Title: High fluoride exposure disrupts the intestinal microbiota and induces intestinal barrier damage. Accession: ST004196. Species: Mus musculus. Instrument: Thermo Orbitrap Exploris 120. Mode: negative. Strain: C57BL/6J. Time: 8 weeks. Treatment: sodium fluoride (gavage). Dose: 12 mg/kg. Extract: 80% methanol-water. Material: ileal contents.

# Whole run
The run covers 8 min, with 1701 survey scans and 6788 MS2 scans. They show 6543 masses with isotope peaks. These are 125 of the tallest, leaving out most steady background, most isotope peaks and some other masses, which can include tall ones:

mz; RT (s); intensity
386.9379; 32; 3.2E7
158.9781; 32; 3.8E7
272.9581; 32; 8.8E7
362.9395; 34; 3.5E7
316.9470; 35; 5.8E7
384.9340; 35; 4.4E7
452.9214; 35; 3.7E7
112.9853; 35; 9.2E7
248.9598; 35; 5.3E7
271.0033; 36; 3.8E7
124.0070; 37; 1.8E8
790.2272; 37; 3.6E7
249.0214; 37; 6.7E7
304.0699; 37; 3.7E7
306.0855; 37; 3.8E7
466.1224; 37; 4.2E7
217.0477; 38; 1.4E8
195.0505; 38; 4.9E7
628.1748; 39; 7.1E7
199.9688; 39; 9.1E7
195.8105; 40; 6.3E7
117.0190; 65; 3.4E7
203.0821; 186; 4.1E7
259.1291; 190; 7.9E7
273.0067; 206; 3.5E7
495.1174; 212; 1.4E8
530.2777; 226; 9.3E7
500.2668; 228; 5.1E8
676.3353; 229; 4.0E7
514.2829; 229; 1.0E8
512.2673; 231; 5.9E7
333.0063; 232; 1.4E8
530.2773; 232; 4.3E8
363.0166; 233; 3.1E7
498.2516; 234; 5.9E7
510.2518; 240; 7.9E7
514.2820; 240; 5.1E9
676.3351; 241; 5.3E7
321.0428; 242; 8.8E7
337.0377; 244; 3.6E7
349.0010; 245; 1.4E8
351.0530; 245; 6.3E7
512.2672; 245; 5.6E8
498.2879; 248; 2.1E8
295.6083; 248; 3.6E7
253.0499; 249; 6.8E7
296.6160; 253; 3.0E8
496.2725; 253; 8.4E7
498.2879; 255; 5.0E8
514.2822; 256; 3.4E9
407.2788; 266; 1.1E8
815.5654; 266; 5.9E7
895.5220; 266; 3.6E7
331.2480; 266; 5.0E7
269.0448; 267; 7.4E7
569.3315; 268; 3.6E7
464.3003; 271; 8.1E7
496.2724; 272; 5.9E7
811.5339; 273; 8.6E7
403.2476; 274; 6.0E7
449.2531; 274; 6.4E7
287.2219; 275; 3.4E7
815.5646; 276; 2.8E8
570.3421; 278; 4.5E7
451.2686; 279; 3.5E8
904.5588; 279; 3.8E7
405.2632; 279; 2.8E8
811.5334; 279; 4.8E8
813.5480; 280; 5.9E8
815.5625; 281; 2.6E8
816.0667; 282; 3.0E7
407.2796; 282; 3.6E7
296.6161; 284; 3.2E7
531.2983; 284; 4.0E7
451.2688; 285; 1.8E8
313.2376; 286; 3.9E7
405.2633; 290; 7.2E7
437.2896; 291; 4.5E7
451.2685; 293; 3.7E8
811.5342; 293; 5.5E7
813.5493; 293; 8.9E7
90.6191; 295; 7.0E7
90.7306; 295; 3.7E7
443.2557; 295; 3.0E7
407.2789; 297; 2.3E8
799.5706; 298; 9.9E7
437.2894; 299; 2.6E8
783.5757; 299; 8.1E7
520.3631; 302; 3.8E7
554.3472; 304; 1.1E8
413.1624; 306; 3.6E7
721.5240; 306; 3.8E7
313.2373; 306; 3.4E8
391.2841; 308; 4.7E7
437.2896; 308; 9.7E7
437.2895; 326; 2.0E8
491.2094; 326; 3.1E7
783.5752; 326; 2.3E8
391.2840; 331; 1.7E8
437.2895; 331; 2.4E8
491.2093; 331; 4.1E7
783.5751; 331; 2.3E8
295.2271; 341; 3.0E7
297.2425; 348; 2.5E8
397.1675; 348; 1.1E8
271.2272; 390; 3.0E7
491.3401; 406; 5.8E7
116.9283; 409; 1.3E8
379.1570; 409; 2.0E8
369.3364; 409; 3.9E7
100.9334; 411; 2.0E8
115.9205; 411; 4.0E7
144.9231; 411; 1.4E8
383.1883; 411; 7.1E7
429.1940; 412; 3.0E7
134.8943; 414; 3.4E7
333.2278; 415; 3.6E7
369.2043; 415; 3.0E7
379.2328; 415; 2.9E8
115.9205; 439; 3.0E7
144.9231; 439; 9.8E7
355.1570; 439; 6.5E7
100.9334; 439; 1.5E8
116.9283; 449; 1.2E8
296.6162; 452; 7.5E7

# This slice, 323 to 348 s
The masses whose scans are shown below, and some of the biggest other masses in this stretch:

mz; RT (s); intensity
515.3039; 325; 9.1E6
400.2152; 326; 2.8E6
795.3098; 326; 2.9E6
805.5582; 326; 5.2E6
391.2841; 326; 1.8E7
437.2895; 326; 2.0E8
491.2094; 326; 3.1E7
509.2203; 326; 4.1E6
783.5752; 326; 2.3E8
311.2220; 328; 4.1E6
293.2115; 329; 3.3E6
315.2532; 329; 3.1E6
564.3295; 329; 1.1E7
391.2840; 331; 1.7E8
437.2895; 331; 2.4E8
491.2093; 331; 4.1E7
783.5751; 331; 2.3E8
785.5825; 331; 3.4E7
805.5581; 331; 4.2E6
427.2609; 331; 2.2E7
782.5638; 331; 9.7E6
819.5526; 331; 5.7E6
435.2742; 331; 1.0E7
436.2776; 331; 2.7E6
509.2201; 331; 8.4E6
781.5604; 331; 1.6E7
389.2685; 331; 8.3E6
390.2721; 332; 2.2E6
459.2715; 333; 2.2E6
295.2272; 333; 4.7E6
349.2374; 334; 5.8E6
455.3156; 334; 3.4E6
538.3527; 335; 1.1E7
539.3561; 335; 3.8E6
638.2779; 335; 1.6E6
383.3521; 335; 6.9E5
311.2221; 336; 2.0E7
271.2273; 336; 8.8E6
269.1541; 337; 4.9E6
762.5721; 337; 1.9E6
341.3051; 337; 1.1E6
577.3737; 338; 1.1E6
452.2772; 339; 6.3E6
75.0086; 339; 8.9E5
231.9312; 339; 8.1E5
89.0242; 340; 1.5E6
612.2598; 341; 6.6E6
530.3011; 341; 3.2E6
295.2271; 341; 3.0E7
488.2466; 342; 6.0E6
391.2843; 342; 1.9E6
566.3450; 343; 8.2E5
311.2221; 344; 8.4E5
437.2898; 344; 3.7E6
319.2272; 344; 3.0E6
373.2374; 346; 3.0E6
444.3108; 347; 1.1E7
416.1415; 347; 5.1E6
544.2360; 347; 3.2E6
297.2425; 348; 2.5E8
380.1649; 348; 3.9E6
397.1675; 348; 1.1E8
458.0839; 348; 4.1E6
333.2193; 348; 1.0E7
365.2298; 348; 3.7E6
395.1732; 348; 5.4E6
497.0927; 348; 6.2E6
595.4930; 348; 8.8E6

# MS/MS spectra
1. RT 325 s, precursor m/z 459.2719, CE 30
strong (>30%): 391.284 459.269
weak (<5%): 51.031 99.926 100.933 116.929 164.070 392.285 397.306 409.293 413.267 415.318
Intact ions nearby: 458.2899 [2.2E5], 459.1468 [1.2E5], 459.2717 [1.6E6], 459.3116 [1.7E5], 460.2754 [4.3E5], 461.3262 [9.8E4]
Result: Ion formula C25H40NaO6-; adduct and structure open. Another ion of the same compound would help confirm this.
Fragment ions:
- m/z 391.284 C24H39O4- loss of CHNaO2
- m/z 413.267 C24H38NaO4- loss of CH2O2
- m/z 459.269 C25H40NaO6- precursor

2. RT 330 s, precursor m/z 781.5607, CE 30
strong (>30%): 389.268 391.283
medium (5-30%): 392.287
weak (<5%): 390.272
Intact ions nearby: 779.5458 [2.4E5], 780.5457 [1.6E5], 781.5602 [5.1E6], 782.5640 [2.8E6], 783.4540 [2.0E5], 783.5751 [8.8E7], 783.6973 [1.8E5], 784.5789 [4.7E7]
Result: Ion formula probably C48H77O8-. Likely class: Steroids and steroid derivatives.
Fragment ions:
- m/z 389.268 C24H37O4-
- m/z 391.283 C24H39O4-

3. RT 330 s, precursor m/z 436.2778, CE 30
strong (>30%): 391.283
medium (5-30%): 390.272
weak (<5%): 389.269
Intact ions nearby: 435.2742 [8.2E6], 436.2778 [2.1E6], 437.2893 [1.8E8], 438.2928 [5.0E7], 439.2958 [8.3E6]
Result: Ion formula C25H39O6-; adduct and structure open. Likely class: Steroids and steroid derivatives. The selected precursor is its M+1 isotope peak.

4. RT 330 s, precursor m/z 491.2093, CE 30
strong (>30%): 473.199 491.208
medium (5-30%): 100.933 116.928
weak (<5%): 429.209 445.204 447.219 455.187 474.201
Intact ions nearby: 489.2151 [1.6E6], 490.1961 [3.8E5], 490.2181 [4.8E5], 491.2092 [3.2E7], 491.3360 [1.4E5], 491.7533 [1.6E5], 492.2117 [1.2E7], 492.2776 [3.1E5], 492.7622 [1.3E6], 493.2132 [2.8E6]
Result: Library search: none. Tentative formulas, best first: C29H32ClN2O3- 0.19. Mass differences fit H2O to 473.199.

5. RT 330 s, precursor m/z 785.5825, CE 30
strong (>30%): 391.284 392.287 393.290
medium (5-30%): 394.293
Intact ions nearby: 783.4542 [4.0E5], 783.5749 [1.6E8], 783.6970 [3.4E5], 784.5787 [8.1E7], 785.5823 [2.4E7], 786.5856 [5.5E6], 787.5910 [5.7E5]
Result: Ion formula C48H79O8-; adduct and structure open. The selected precursor is its M+2 isotope peak.

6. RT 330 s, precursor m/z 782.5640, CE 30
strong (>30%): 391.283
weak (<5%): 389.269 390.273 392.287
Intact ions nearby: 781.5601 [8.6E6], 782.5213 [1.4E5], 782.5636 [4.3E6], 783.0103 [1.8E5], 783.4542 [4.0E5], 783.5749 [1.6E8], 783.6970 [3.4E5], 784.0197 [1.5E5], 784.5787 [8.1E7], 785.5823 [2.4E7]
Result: Ion formula probably C48H77O8-. The selected precursor is its M+1 isotope peak.

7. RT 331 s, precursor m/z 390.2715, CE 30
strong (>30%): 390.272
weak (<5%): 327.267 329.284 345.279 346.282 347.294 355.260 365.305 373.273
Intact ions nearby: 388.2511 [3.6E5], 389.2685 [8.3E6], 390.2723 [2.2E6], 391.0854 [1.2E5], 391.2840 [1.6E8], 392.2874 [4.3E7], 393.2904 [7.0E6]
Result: Ion formula probably C24H37O4-. The selected precursor is its M+1 isotope peak.

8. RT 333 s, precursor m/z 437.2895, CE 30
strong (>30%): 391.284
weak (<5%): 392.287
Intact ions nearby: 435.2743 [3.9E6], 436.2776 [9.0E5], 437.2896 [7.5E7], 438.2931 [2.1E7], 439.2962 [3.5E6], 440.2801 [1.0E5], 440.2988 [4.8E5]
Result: Ion formula C25H41O6-; adduct and structure open. Likely class: Steroids and steroid derivatives.
Fragment ions:
- m/z 391.284 C24H39O4- loss of CH2O2

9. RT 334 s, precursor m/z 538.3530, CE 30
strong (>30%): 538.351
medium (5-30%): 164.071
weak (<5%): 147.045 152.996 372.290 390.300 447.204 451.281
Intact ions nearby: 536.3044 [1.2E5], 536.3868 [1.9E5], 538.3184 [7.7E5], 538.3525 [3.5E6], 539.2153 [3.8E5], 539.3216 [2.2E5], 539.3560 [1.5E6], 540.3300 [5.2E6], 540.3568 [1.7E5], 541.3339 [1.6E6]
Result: C33H48NO5-; most likely C33H49NO5 as [M-H]-. No structure assigned. Likely class: Steroids and steroid derivatives.
Fragment ions:
- m/z 147.045 C9H7O2-
- m/z 164.071 C9H10NO2-
- m/z 372.290 C24H38NO2- loss of C9H10O3
- m/z 390.300 C24H40NO3- loss of C9H8O2
- m/z 538.351 C33H48NO5- precursor
Chance of each structure for C33H49NO5 [M-H]-:
- 10% CC(CCC(=O)NC(CC(=O)O)c1ccccc1)C1CCC2C3C(O)CC4CC(O)CCC4(C)C3CCC12C
- 7% Phe-DCA, CC(CCC(=O)NC(Cc1ccccc1)C(=O)O)C1CCC2C3CCC4CC(O)CCC4(C)C3CC(O)C12C
- 5% Phenylalanine conjugated chenodeoxycholic acid, CC(CCC(=O)NC(Cc1ccccc1)C(=O)O)C1CCC2C3C(O)CC4CC(O)CCC4(C)C3CCC12C
- 78% other

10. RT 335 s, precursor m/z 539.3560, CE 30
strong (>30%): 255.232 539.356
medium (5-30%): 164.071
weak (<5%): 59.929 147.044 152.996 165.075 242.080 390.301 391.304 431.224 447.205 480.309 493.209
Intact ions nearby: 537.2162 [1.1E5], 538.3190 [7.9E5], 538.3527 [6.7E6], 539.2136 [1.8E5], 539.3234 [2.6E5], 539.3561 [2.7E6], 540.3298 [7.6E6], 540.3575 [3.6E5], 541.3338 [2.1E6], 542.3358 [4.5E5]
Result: [M-H]- of C33H49NO5; probably Phenylalanine conjugated chenodeoxycholic acid, CC(CCC(=O)NC(Cc1ccccc1)C(=O)O)C1CCC2C3C(O)CC4CC(O)CCC4(C)C3CCC12C or a near isomer. Likely class: Steroids and steroid derivatives. The selected precursor is its M+1 isotope peak.

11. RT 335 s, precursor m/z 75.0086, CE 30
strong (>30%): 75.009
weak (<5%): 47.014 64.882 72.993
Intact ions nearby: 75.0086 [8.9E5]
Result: C2H3O3-; most likely C2H4O3 as [M-H]-. No structure assigned.

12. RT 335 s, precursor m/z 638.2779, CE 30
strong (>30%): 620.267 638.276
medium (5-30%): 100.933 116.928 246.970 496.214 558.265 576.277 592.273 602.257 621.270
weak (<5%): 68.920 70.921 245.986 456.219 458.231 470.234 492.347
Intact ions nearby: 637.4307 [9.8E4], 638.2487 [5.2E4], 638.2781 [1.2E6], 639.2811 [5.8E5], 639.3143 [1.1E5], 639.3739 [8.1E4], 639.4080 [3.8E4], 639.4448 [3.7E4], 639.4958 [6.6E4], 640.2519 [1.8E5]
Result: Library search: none. No confident formula. Mass differences fit H2O to 620.267, 2 H2O to 602.257, CH2O2 to 592.273.

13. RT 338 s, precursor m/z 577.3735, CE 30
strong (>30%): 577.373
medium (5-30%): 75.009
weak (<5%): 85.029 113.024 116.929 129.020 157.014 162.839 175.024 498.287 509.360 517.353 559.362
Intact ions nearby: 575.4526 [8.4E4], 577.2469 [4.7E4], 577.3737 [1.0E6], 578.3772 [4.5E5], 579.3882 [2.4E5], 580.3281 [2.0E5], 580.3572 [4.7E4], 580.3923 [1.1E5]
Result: Ion formula C33H53O8-; adduct and structure open.
Fragment ions:
- m/z 75.009 C2H3O3-
- m/z 85.029 C4H5O2-
- m/z 113.024 C5H5O3-
- m/z 129.020 C5H5O4-
- m/z 157.014 C6H5O5-
- m/z 175.024 C6H7O6-
- m/z 517.353 C31H49O6- loss of C2H4O2
- m/z 559.362 C33H51O7- loss of H2O
- m/z 577.373 C33H53O8- precursor

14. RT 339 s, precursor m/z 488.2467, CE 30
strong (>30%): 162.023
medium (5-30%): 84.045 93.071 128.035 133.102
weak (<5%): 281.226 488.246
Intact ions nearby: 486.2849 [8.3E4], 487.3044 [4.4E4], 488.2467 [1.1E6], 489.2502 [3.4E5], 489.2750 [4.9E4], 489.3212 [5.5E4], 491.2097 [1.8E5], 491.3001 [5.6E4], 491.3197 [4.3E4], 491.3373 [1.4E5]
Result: C27H38NO5S-; most likely C27H39NO5S as [M-H]-. No structure assigned.
Fragment ions:
- m/z 84.045 C4H6NO-
- m/z 93.071 C7H9-
- m/z 128.035 C5H6NO3-
- m/z 133.102 C10H13-
- m/z 162.023 C5H8NO3S-
- m/z 281.226 C21H29-
- m/z 488.246 C27H38NO5S- precursor
Chance of each structure for C27H39NO5S [M-H]-:
- 15% CCC=CCC=CCC=CCC=CCC=CCC=CC(CC(=O)O)SCC(NC(C)=O)C(=O)O (in silico)
- 3% CCC=CCC=CCC=CCC=CCC=CC=CC(CCC(=O)O)SCC(NC(C)=O)C(=O)O (in silico)
- 82% other

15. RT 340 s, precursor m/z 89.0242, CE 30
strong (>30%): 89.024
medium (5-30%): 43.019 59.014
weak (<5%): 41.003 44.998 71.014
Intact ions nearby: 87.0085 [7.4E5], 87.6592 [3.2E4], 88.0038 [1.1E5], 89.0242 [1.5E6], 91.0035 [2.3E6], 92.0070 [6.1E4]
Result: Ion formula C3H5O3-; adduct and structure open. Possibly formed in the source.
Fragment ions:
- m/z 41.003 C2HO- loss of CH4O2
- m/z 43.019 C2H3O- loss of CH2O2
- m/z 59.014 C2H3O2- loss of CH2O
- m/z 71.014 C3H3O2- loss of H2O
- m/z 89.024 C3H5O3- precursor

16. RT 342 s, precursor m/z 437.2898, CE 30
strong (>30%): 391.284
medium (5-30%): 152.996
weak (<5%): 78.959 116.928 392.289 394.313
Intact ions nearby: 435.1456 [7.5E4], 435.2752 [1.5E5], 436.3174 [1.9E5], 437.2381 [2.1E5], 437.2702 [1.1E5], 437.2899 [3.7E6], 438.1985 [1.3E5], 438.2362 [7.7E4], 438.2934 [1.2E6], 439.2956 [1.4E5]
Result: Ion formula C25H41O6-; adduct and structure open. Likely class: Steroids and steroid derivatives.
Fragment ions:
- m/z 391.284 C24H39O4- loss of CH2O2

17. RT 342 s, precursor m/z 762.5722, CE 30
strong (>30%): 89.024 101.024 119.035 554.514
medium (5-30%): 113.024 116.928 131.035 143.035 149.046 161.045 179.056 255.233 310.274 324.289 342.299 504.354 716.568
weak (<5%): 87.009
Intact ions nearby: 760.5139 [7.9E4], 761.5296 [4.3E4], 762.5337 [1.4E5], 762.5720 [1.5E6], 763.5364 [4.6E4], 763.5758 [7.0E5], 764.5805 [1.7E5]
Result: Ion formula C41H80NO11-; adduct and structure open.
Fragment ions:
- m/z 89.024 C3H5O3-
- m/z 101.024 C4H5O3-
- m/z 113.024 C5H5O3-
- m/z 119.035 C4H7O4-
- m/z 131.035 C5H7O4-
- m/z 143.035 C6H7O4-
- m/z 149.046 C5H9O5-
- m/z 161.045 C6H9O5-
- m/z 179.056 C6H11O6-
- m/z 255.233 C16H31O2-
- m/z 310.274 C19H36NO2-
- m/z 504.354 C26H50NO8-
- m/z 554.514 C34H68NO4-
- m/z 716.568 C40H78NO9- loss of CH2O2

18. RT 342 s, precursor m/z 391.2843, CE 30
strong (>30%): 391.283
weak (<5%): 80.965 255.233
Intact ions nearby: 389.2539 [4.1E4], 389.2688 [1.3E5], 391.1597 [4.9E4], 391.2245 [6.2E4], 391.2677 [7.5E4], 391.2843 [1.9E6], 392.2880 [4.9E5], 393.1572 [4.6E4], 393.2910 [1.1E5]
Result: Ion formula C24H39O4-; adduct and structure open.
Fragment ions:
- m/z 255.233 C16H31O2- loss of C8H8O2
- m/z 391.283 C24H39O4- precursor

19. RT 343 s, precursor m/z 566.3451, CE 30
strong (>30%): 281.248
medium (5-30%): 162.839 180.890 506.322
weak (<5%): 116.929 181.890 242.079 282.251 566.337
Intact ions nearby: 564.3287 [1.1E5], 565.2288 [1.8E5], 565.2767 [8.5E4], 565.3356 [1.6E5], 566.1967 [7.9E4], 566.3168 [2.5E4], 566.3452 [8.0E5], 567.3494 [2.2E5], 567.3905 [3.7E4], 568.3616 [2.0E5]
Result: LPC 18:1, C26H52NO7P, [M+HCOO]-; lysophosphatidylcholine by its class-specific fragments.
Fragment ions:
- m/z 281.248 C18H33O2-

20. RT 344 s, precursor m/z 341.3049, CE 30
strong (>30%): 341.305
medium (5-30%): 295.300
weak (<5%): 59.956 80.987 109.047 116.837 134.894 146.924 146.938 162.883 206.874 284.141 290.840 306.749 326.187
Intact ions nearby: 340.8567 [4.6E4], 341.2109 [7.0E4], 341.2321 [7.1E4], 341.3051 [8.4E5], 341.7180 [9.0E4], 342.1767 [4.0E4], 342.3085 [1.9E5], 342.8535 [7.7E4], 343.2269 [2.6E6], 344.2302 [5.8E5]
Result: Ion formula C21H41O3-; adduct and structure open. Likely class: Fatty Acyls.
Fragment ions:
- m/z 295.300 C20H39O- loss of CH2O2
- m/z 341.305 C21H41O3- precursor

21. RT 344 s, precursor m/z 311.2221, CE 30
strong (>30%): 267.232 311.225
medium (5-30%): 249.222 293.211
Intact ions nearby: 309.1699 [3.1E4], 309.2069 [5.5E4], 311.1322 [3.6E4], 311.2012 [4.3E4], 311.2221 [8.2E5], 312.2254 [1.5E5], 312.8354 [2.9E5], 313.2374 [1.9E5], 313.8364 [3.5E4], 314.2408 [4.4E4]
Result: A weak lead: FA 18:2;O2, C18H32O4, [M-H]-.
Fragment ions:
- m/z 249.222 C17H29O- loss of CH2O3
- m/z 267.232 C17H31O2- loss of CO2
- m/z 293.211 C18H29O3- loss of H2O
- m/z 311.225 C18H31O4- precursor

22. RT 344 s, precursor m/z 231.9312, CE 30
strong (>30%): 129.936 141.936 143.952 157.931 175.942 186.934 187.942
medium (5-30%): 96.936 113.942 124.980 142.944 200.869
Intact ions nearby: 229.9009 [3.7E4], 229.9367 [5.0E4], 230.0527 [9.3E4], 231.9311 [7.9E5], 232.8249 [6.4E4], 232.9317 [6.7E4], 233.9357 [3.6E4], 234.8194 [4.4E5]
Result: Likely inorganic or metal-containing ion.

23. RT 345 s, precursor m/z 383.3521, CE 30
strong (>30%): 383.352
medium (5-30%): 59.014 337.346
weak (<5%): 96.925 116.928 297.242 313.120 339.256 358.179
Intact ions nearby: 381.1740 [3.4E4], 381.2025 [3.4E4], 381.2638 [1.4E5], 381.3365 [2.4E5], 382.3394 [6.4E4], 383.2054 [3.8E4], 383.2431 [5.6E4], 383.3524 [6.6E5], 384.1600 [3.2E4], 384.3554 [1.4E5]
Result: Ion formula C24H47O3-; adduct and structure open. Likely class: Fatty Acyls.
Fragment ions:
- m/z 59.014 C2H3O2-
- m/z 297.242 C18H33O3- loss of C6H14
- m/z 337.346 C23H45O- loss of CH2O2
- m/z 383.352 C24H47O3- precursor

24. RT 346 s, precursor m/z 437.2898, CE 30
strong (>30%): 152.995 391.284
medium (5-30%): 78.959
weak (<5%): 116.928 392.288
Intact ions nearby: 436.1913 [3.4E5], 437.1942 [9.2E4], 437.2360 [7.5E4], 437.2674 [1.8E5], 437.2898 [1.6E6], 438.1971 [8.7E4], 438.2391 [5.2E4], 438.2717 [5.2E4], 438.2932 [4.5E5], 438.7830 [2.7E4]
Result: Ion formula C25H41O6-; adduct and structure open. Another ion of the same compound would help confirm this.
Fragment ions:
- m/z 391.284 C24H39O4- loss of CH2O2

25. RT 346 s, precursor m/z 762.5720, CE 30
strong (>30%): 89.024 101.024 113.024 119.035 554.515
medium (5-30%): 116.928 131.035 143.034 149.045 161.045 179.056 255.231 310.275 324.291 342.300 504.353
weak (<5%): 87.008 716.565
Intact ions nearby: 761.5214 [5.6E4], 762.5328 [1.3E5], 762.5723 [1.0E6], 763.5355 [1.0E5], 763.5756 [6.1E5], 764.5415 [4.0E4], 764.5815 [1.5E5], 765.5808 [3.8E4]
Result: Ion formula C41H80NO11-; adduct and structure open.
Fragment ions:
- m/z 87.008 C3H3O3-
- m/z 89.024 C3H5O3-
- m/z 101.024 C4H5O3-
- m/z 113.024 C5H5O3-
- m/z 119.035 C4H7O4-
- m/z 131.035 C5H7O4-
- m/z 143.034 C6H7O4-
- m/z 149.045 C5H9O5-
- m/z 161.045 C6H9O5-
- m/z 179.056 C6H11O6-
- m/z 310.275 C19H36NO2-
- m/z 342.300 C20H40NO3-
- m/z 504.353 C26H50NO8-
- m/z 554.515 C34H68NO4-
- m/z 716.565 C40H78NO9- loss of CH2O2

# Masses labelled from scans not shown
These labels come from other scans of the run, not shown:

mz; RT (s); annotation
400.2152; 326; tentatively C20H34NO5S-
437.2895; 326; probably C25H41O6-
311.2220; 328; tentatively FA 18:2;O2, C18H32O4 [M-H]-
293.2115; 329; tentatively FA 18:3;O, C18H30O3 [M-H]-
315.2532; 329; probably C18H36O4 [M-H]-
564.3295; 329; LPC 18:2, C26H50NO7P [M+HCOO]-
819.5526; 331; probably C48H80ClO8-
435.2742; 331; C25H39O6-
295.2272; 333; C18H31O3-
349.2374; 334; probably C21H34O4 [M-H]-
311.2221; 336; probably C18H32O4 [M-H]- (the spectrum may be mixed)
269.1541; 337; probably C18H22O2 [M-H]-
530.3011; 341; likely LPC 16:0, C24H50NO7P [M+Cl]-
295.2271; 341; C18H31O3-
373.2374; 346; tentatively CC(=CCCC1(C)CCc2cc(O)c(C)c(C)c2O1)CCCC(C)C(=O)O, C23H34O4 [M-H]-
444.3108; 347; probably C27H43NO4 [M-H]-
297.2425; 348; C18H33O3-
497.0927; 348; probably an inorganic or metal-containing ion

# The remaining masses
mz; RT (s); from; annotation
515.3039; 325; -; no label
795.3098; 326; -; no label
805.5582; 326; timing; probably [2M+Na-2H]- of the molecule that gives 437.2895 (C24H40O4)
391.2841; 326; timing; probably [M-H]- of the molecule that gives 437.2895 (C24H40O4)
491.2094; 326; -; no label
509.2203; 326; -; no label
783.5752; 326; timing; probably [2M-H]- of the molecule that gives 437.2895 (C24H40O4)
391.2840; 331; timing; probably [M-H]- of the molecule that gives 437.2895 (C24H40O4)
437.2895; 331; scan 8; C25H41O6-, which with 391.2840, 427.2609, 783.5751 and 805.5581 fits [M+HCOO]- of C24H40O4
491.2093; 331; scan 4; no label
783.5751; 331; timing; probably [2M-H]- of the molecule that gives 437.2895 (C24H40O4)
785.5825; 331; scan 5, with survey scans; probably an isotope peak of 783.5751
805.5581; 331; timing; probably [2M+Na-2H]- of the molecule that gives 437.2895 (C24H40O4)
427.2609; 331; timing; probably [M+Cl]- of the molecule that gives 437.2895 (C24H40O4)
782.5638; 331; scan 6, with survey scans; probably an isotope peak of 781.5604
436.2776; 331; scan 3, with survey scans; probably an isotope peak of 435.2742
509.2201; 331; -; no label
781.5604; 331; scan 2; tentatively C48H77O8-
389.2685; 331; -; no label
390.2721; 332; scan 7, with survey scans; probably an isotope peak of 389.2685
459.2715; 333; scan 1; probably C25H40NaO6-
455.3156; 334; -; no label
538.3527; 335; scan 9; probably C33H49NO5 [M-H]-
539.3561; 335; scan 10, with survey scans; probably an isotope peak of 538.3527
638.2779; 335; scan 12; no label
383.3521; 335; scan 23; C24H47O3-
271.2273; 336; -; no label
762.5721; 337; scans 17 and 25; C41H80NO11-
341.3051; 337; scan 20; C21H41O3-
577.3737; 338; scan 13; C33H53O8-
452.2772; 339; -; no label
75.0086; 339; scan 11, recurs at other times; probably C2H4O3 [M-H]- (perhaps background, or a peak's tail)
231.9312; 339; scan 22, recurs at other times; probably an inorganic or metal-containing ion (perhaps background, or a peak's tail)
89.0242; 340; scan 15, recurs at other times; C3H5O3- (perhaps background, or a peak's tail)
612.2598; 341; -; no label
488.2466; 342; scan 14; probably C27H39NO5S [M-H]-
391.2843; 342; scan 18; C24H39O4-
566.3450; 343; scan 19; LPC 18:1, C26H52NO7P [M+HCOO]-
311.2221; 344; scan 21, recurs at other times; tentatively FA 18:2;O2, C18H32O4 [M-H]- (perhaps background, or a peak's tail)
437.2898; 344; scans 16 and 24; C25H41O6-
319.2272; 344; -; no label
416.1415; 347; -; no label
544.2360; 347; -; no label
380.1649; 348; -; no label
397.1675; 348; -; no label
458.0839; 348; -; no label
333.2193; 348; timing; probably [M+Cl]- of the molecule that gives 297.2425 (C18H34O3)
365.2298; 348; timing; probably [M-H+HCOONa]- of the molecule that gives 297.2425 (C18H34O3)
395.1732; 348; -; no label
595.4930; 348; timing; probably [2M-H]- of the molecule that gives 297.2425 (C18H34O3)

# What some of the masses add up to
- At 326 s, 4 masses probably come from one molecule, C24H40O4: 437.2895 [M+HCOO]-, 391.2841 [M-H]-, 783.5752 [2M-H]- and 805.5582 [2M+Na-2H]-.
- At 331 s, 5 masses probably come from one molecule, C24H40O4: 437.2895 [M+HCOO]-, 391.2840 [M-H]-, 427.2609 [M+Cl]-, 783.5751 [2M-H]- and 805.5581 [2M+Na-2H]-.
- At 348 s, 4 masses probably come from one molecule, C18H34O3: 297.2425 [M-H]-, 333.2193 [M+Cl]-, 365.2298 [M-H+HCOONa]- and 595.4930 [2M-H]-.